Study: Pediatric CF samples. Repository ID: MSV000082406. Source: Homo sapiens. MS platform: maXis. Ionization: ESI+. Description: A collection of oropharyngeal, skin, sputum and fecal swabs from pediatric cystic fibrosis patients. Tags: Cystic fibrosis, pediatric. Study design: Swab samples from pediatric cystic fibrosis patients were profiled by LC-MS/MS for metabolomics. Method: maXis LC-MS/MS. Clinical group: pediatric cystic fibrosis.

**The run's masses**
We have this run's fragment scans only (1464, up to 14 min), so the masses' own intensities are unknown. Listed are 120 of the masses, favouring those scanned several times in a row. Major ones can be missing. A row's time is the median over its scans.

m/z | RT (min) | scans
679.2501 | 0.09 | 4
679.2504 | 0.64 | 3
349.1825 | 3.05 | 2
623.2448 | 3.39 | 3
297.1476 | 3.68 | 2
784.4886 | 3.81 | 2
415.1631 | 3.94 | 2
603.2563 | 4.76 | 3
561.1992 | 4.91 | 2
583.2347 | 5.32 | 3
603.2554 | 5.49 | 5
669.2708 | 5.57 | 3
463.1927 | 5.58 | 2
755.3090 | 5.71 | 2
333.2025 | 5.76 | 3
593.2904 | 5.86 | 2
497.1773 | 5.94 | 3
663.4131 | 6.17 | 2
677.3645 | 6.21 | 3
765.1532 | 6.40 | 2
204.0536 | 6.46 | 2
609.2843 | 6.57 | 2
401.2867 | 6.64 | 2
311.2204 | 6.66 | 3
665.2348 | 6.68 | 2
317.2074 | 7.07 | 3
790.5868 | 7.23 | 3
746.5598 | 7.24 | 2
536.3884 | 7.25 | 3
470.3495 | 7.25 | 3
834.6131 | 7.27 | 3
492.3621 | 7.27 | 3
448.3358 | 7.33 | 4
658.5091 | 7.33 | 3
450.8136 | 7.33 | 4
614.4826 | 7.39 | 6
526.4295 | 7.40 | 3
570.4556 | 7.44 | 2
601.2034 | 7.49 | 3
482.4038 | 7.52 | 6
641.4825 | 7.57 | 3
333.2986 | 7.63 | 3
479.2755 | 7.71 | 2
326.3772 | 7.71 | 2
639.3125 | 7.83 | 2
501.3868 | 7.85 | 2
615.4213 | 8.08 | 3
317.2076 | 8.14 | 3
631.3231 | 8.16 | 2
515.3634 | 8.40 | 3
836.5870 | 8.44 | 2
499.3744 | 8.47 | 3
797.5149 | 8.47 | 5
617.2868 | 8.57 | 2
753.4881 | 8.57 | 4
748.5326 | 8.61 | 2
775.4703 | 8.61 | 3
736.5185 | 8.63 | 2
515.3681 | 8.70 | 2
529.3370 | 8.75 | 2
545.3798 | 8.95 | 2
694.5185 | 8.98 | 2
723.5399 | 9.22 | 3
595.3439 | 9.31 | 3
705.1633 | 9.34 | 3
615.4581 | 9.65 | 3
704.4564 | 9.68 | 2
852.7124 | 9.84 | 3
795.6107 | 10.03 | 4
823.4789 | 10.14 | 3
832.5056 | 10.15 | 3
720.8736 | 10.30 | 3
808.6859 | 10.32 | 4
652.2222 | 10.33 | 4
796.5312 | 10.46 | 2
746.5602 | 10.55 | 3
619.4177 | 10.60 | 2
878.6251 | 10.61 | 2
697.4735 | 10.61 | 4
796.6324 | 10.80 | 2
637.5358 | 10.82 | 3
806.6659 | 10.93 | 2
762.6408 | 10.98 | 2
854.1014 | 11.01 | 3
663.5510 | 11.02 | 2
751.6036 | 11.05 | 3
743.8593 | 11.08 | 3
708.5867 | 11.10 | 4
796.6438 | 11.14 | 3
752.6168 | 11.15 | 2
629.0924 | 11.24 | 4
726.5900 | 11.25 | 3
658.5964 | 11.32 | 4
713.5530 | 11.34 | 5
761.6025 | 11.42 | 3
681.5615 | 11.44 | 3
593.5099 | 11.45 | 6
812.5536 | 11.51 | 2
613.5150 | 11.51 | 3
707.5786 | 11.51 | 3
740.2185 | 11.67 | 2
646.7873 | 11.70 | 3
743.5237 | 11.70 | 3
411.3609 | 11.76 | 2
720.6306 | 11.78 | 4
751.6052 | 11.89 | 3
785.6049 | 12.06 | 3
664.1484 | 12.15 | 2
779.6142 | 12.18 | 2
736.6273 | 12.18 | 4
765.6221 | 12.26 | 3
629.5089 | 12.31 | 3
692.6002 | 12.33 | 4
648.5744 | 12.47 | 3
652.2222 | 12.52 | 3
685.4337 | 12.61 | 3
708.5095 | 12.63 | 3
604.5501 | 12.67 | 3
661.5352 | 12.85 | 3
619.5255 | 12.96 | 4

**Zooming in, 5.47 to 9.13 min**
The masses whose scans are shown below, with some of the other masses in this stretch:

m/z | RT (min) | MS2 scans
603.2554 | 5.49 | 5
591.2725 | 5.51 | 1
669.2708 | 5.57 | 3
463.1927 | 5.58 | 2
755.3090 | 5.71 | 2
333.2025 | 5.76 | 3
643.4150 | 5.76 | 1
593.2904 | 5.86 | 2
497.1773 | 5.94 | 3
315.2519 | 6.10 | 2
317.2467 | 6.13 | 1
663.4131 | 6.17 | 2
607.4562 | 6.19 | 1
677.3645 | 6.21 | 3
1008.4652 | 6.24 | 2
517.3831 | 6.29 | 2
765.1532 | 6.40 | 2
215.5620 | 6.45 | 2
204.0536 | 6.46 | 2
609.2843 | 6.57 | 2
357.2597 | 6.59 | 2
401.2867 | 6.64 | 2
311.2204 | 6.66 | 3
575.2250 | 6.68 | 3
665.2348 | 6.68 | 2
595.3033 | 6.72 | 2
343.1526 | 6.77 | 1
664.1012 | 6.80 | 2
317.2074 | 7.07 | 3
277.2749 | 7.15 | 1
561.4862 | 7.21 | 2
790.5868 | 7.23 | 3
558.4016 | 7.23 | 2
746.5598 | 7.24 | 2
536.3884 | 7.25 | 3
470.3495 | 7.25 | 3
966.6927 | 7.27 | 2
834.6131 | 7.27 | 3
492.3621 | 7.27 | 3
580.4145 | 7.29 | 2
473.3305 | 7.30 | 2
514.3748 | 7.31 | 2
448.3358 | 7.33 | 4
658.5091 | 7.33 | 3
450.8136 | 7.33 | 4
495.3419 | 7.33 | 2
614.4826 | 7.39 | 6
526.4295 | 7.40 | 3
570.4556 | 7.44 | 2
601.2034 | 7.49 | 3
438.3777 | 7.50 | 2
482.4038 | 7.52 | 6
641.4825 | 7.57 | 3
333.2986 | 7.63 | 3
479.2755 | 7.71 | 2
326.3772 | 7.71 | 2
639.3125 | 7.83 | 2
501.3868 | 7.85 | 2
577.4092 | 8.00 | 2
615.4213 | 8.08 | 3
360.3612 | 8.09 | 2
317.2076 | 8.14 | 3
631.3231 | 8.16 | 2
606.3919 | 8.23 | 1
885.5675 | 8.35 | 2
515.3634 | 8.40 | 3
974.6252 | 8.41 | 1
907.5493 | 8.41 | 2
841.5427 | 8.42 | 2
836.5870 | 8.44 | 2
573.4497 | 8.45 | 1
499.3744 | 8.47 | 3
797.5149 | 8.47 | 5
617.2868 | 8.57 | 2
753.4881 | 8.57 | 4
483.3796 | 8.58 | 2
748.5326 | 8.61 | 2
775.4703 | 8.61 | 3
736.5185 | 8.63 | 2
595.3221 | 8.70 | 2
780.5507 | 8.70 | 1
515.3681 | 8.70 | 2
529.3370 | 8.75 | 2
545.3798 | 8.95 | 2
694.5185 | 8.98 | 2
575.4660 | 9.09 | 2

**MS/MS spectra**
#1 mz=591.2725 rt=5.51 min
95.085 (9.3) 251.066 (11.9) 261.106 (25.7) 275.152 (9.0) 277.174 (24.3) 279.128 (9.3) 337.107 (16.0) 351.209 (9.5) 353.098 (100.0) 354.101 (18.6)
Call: Fragments with one fitting formula: 95.085 C7H11+. No formula scored well. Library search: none.

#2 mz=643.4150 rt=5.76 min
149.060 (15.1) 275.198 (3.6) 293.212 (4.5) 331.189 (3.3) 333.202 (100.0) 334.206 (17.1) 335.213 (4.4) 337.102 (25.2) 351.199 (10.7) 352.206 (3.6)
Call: Ion formula C36H60NaO8+; adduct and structure open.
Peak formulas, by exact mass:
  149.060 = C9H9O2+
  293.212 = C18H29O3+
  333.202 = C18H30NaO4+
  351.199 = C16H31O8+

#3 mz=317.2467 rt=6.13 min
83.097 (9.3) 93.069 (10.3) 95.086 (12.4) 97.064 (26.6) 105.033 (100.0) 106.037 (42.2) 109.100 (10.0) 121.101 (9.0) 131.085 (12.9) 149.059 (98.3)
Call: Ion formula C21H33O2+; adduct and structure open.
Possible structures for C21H32O2 [M+H]+ (probability):
  Calusterone, CC1CC2=CC(=O)CCC2(C)C2CCC3(C)C(CCC3(C)O)C12, p=0.16
  20-hydroxypregn-4-en-3-one, CC(O)C1CCC2C3CCC4=CC(=O)CCC4(C)C3CCC12C, p=0.12
  17alpha,2alpha-Dimethyl-17beta-hydroxy-4-androsten-3-one, CC1CC2(C)C(=CC1=O)CCC1C2CCC2(C)C1CCC2(C)O, p=0.09
  other, p=0.63
Peak formulas, by exact mass:
  93.069 = C7H9+
  95.086 = C7H11+
  97.064 = C6H9O+
  105.033 = C7H5O+
  109.100 = C8H13+
  121.101 = C9H13+
  131.085 = C10H11+
  149.059 = C9H9O2+

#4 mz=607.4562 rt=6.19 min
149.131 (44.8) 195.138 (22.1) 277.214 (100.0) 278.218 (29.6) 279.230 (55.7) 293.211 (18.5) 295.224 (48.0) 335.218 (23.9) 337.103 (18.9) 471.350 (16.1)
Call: Tentative composition C36H63O7+.

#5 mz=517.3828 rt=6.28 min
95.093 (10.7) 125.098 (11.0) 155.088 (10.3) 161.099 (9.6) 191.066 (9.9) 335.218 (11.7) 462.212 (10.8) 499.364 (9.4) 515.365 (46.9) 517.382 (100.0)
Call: No formula scored well. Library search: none.

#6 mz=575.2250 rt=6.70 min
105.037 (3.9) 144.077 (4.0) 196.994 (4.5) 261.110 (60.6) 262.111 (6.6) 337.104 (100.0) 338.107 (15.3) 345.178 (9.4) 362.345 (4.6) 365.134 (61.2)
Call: Ion C31H36NaO9+, likely [M+Na]+ of C31H36O9; structure open.
Peak formulas, by exact mass:
  337.104 = C18H18NaO5+
  365.134 = C20H22NaO5+

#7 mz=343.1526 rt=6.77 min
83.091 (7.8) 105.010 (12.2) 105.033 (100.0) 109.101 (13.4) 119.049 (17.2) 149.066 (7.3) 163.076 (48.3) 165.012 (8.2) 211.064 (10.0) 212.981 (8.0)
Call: Likely Di(propylene glycol) dibenzoate, CC(COCC(C)OC(=O)c1ccccc1)OC(=O)c1ccccc1 or a close isomer (C20H22O5, [M+H]+). Class: Benzene and substituted derivatives.
Possible structures for C20H22O5 [M+H]+ (probability):
  Di(propylene glycol) dibenzoate, CC(COCC(C)OC(=O)c1ccccc1)OC(=O)c1ccccc1, p=0.43
  3-(2-benzoyloxypropoxy)propyl benzoate, CC(COCCCOC(=O)c1ccccc1)OC(=O)c1ccccc1, p=0.11
  2-(2-benzoyloxypropoxy)propyl benzoate, CC(COC(=O)c1ccccc1)OCC(C)OC(=O)c1ccccc1, p=0.08
  other, p=0.38
Peak formulas, by exact mass:
  105.033 = C7H5O+
  109.101 = C8H13+
  119.049 = C8H7O+
  163.076 = C10H11O2+

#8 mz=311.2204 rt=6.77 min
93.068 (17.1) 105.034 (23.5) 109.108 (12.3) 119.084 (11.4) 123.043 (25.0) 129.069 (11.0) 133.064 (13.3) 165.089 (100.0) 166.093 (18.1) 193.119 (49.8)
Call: Tentative composition C18H31O4+. Much of the strong signal is not assigned to this ion.

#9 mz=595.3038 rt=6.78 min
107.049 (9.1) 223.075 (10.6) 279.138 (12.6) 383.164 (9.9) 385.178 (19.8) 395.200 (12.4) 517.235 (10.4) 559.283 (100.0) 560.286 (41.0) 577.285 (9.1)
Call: Tentative composition C38H43O6+. A better scan would help confirm this.
Peak formulas, by exact mass:
  107.049 = C7H7O+
  223.075 = C15H11O2+
  279.138 = C19H19O2+
  383.164 = C26H23O3+
  385.178 = C26H25O3+
  395.200 = C28H27O2+
  517.235 = C35H33O4+
  559.283 = C38H39O4+ (2 H2O lost)

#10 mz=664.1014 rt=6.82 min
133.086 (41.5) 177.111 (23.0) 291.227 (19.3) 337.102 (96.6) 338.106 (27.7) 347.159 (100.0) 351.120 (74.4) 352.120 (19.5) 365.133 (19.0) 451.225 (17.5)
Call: Fragments with one fitting formula: 133.086 C6H13O3+. Possible markers: 133.086 (polyethylene glycol unit). No formula scored well. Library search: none.

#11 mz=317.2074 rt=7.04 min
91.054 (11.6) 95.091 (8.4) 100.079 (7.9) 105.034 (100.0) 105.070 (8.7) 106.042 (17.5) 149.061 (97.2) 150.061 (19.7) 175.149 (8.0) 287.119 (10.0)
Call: A weak lead: FA 18:3;O, C18H30O3, [M+Na]+. This ion alone may not settle the call.
Peak formulas, by exact mass:
  91.054 = C7H7+
  105.034 = C7H5O+
  105.070 = C8H9+
  106.042 = C7H6O+•

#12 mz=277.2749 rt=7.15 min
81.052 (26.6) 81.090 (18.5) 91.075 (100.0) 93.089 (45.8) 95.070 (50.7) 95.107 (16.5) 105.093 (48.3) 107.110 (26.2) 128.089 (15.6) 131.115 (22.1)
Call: Fragments with one fitting formula: 91.075 C4H11O2+. No formula scored well. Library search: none.

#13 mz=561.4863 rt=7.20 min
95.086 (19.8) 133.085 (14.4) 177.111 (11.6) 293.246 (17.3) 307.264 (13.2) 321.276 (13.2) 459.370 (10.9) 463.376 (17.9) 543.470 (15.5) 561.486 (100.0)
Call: Tentative composition C36H65O4+. A better scan would help confirm this.

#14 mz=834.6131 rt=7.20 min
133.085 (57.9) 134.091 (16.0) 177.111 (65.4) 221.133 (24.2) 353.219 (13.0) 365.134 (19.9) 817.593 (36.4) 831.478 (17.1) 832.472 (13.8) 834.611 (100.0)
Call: Tentative composition C41H88NO15+. A better scan would help confirm this.

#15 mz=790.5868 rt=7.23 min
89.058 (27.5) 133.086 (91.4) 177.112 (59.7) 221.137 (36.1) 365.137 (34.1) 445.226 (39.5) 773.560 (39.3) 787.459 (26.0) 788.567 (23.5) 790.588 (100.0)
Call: Tentative composition C39H84NO14+. A better scan would help confirm this.

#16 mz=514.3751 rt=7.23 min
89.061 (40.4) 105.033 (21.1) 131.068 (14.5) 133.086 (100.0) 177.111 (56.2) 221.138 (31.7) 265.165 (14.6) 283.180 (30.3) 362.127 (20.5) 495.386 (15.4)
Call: Fragments with one fitting formula: 133.086 C6H13O3+. Possible markers: 133.086 (polyethylene glycol unit). No formula scored well. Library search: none.

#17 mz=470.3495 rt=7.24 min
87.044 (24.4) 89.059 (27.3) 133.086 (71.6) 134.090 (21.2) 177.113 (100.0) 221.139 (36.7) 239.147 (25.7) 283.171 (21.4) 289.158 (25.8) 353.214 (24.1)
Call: Fragments with one fitting formula: 133.086 C6H13O3+, 89.059 C4H9O2+, 87.044 C4H7O2+. Possible markers: 133.086 (polyethylene glycol unit), 89.059 (polyethylene glycol unit). No formula scored well. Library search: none.

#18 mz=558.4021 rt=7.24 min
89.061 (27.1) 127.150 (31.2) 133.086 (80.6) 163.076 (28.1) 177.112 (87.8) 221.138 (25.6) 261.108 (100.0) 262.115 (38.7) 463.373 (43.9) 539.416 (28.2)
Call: Fragments with one fitting formula: 133.086 C6H13O3+. Possible markers: 133.086 (polyethylene glycol unit). No formula scored well. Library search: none.

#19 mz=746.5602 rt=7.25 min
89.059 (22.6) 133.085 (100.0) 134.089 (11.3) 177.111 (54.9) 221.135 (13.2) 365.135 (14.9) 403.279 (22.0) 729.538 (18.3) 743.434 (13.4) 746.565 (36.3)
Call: Ion C37H80NO13+, likely [M+NH4]+ of C37H76O13; structure open. Class: Organooxygen compounds.
Possible structures for C37H76O13 [M+NH4]+ (probability):
  CCCCCCCCCCCCCOCCOCCOCCOCCOCCOCCOCCOCCOCCOCCOCCOCCO, p=0.29
  CC(C)CCCCCCCCCCOCCOCCOCCOCCOCCOCCOCCOCCOCCOCCOCCOCCO, p=0.10
  other, p=0.61
Peak formulas, by exact mass:
  89.059 = C4H9O2+
  133.085 = C6H13O3+
  729.538 = C37H77O13+ (NH3 lost)
  746.565 = precursor

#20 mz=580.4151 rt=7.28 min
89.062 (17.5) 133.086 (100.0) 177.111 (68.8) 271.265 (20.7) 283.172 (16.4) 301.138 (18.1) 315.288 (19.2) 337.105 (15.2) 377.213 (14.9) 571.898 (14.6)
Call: Fragments with one fitting formula: 133.086 C6H13O3+. Possible markers: 133.086 (polyethylene glycol unit). No formula scored well. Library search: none.

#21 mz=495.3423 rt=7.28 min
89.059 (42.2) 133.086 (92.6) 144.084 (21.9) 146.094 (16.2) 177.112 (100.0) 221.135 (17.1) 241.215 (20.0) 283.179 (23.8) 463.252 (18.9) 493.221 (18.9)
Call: Fragments with one fitting formula: 133.086 C6H13O3+, 89.059 C4H9O2+. Possible markers: 133.086 (polyethylene glycol unit), 89.059 (polyethylene glycol unit). No formula scored well. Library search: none.

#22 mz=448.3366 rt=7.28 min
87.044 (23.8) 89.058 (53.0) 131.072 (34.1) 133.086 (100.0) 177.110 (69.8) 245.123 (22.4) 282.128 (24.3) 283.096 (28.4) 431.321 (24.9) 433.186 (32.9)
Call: Fragments with one fitting formula: 133.086 C6H13O3+, 87.044 C4H7O2+. Possible markers: 133.086 (polyethylene glycol unit). No formula scored well. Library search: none.

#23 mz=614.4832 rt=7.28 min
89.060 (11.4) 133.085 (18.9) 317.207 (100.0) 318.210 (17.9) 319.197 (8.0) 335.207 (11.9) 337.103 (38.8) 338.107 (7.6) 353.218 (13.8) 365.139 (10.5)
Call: Tentative composition C31H68NO10+. A better scan would help confirm this. Much of the strong signal is not assigned to this ion.

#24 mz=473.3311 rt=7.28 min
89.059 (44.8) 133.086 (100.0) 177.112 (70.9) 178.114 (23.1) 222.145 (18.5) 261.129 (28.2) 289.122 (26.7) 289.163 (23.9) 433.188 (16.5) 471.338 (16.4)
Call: Fragments with one fitting formula: 133.086 C6H13O3+, 89.059 C4H9O2+. Possible markers: 133.086 (polyethylene glycol unit), 89.059 (polyethylene glycol unit). No formula scored well. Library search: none.

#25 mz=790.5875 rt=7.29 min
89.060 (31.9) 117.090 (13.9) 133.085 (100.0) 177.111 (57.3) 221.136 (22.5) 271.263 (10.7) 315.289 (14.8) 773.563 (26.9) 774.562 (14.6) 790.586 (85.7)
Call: Tentative composition C39H84NO14+.
Possible structures for C39H80O14 [M+NH4]+ (probability):
  CCCCCCCCCCCCCOCCOCCOCCOCCOCCOCCOCCOCCOCCOCCOCCOCCOCCO, p=0.22
  CC(C)CCCCCCCCCCOCCOCCOCCOCCOCCOCCOCCOCCOCCOCCOCCOCCOCCO, p=0.04
  other, p=0.74
Peak formulas, by exact mass:
  89.060 = C4H9O2+
  133.085 = C6H13O3+
  177.111 = C8H17O4+
  271.263 = C17H35O2+
  315.289 = C19H39O3+
  773.563 = C39H81O14+ (NH3 lost)
  790.586 = precursor

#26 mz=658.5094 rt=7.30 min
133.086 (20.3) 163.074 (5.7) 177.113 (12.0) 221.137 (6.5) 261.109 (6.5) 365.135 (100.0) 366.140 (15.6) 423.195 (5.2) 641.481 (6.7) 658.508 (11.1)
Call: Ion formula C33H72NO11+; adduct and structure open. A better scan would help confirm this. Much of the strong signal is not assigned to this ion.

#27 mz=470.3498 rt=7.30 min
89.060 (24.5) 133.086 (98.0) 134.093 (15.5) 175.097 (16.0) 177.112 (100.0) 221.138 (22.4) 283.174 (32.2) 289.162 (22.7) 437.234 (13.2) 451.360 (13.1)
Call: Fragments with one fitting formula: 133.086 C6H13O3+, 89.060 C4H9O2+. Possible markers: 133.086 (polyethylene glycol unit), 89.060 (polyethylene glycol unit). No formula scored well. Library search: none.

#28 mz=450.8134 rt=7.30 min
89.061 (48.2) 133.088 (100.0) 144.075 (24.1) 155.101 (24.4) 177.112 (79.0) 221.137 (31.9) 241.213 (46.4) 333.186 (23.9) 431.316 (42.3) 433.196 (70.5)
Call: No formula scored well. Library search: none.

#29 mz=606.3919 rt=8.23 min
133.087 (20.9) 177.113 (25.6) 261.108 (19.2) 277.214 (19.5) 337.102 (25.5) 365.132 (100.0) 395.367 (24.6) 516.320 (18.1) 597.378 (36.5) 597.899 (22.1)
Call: No formula scored well. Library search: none.

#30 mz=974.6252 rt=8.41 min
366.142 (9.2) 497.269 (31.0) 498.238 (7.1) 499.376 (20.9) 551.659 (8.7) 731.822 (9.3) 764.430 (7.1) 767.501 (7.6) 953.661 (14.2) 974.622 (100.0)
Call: No formula scored well. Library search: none.

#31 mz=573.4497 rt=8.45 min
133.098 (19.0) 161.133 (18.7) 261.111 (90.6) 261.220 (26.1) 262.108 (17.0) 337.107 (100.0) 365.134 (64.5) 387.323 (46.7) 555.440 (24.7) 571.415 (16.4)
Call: Tentative composition C36H61O5+. Much of the strong signal is not assigned to this ion.

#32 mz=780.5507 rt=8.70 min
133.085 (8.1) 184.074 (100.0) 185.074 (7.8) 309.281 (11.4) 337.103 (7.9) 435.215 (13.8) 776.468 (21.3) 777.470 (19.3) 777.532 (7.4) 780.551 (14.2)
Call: phosphatidylcholine; PC 36:5; C44H78NO8P; [M+H]+.
Peak formulas, by exact mass:
  337.103 = C13H22O8P+
  435.215 = C20H36O8P+
  780.551 = precursor

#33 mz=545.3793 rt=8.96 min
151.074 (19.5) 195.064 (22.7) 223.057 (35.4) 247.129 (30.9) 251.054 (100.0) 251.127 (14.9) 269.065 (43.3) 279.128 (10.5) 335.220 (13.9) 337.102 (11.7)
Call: Tentative composition C31H54NaO6+.

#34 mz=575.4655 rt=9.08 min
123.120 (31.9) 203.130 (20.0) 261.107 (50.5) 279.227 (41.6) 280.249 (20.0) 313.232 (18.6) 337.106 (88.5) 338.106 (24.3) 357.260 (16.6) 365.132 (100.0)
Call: No formula scored well. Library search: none.

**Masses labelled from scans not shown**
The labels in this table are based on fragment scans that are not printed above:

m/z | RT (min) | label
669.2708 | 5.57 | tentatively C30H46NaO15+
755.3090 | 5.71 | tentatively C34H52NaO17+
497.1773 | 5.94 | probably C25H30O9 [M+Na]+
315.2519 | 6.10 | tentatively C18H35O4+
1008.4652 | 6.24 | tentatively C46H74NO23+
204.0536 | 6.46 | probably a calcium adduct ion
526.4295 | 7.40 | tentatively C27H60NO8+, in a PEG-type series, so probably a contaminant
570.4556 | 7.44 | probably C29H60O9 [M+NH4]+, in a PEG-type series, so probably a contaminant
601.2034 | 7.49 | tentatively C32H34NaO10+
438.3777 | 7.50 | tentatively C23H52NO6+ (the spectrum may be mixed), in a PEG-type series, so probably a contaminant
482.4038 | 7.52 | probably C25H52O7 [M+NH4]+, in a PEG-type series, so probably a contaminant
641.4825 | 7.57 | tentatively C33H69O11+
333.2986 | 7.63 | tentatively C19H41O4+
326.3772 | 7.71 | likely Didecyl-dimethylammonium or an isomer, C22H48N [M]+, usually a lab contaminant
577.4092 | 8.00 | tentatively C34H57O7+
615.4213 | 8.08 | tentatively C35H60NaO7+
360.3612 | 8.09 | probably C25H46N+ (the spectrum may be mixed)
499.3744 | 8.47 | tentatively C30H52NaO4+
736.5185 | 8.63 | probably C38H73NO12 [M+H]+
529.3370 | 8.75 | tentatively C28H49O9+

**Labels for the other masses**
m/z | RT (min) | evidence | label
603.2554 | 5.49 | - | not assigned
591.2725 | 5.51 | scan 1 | not assigned
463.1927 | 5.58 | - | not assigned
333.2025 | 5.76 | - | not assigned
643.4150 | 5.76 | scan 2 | C36H60NaO8+
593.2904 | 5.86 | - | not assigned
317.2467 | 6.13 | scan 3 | C21H33O2+
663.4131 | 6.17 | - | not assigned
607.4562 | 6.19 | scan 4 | tentatively C36H63O7+
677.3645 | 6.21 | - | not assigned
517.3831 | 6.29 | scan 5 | not assigned
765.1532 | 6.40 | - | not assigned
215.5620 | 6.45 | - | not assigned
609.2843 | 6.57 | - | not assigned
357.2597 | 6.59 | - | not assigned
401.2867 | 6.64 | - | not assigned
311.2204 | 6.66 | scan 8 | tentatively C18H31O4+ (the spectrum may be mixed)
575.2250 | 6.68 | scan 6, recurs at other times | probably C31H36O9 [M+Na]+ (perhaps background, or a peak's tail)
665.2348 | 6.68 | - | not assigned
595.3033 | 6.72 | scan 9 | tentatively C38H43O6+
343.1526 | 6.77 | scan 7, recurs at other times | likely Di(propylene glycol) dibenzoate or an isomer, C20H22O5 [M+H]+, usually a lab contaminant (perhaps background, or a peak's tail)
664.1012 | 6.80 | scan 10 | not assigned
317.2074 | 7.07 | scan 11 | tentatively FA 18:3;O, C18H30O3 [M+Na]+
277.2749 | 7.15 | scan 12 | not assigned
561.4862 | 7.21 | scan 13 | tentatively C36H65O4+
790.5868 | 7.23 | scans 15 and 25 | tentatively C39H84NO14+
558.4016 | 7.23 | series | likely an ethoxylated polymer, in a series with steps of C2H4O
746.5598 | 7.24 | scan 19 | probably C37H76O13 [M+NH4]+
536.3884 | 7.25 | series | likely an ethoxylated polymer, in a series with steps of C2H4O
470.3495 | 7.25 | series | likely an ethoxylated polymer, in a series with steps of C2H4O
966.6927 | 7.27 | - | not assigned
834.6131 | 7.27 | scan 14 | tentatively C41H88NO15+
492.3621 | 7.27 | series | likely an ethoxylated polymer, in a series with steps of C2H4O
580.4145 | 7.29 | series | likely an ethoxylated polymer, in a series with steps of C2H4O
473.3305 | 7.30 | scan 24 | not assigned
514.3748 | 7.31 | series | likely an ethoxylated polymer, in a series with steps of C2H4O
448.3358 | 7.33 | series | likely an ethoxylated polymer, in a series with steps of C2H4O
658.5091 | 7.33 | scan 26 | probably C33H72NO11+ (the spectrum may be mixed), in a PEG-type series, so probably a contaminant
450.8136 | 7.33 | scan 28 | not assigned
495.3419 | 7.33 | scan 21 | not assigned
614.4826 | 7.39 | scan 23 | tentatively C31H68NO10+ (the spectrum may be mixed), in a PEG-type series, so probably a contaminant
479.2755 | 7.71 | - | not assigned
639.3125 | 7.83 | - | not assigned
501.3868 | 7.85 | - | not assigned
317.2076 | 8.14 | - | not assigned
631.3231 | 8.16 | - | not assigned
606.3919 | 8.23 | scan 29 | not assigned
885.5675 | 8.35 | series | likely an ethoxylated polymer, in a series with steps of C2H4O
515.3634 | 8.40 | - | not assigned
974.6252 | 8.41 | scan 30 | not assigned
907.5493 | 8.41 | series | likely an ethoxylated polymer, in a series with steps of C2H4O
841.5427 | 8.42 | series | likely an ethoxylated polymer, in a series with steps of C2H4O
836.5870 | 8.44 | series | likely an ethoxylated polymer, in a series with steps of C2H4O
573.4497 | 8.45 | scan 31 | tentatively C36H61O5+ (the spectrum may be mixed)
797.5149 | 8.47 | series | likely an ethoxylated polymer, in a series with steps of C2H4O
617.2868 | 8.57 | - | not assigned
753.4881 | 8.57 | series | likely an ethoxylated polymer, in a series with steps of C2H4O
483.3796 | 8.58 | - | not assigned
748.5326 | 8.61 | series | likely an ethoxylated polymer, in a series with steps of C2H4O
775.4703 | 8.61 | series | likely an ethoxylated polymer, in a series with steps of C2H4O
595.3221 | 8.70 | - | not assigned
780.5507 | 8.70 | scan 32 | PC 36:5, C44H78NO8P [M+H]+
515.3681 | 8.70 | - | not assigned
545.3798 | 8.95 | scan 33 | tentatively C31H54NaO6+
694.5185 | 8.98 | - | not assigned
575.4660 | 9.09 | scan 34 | not assigned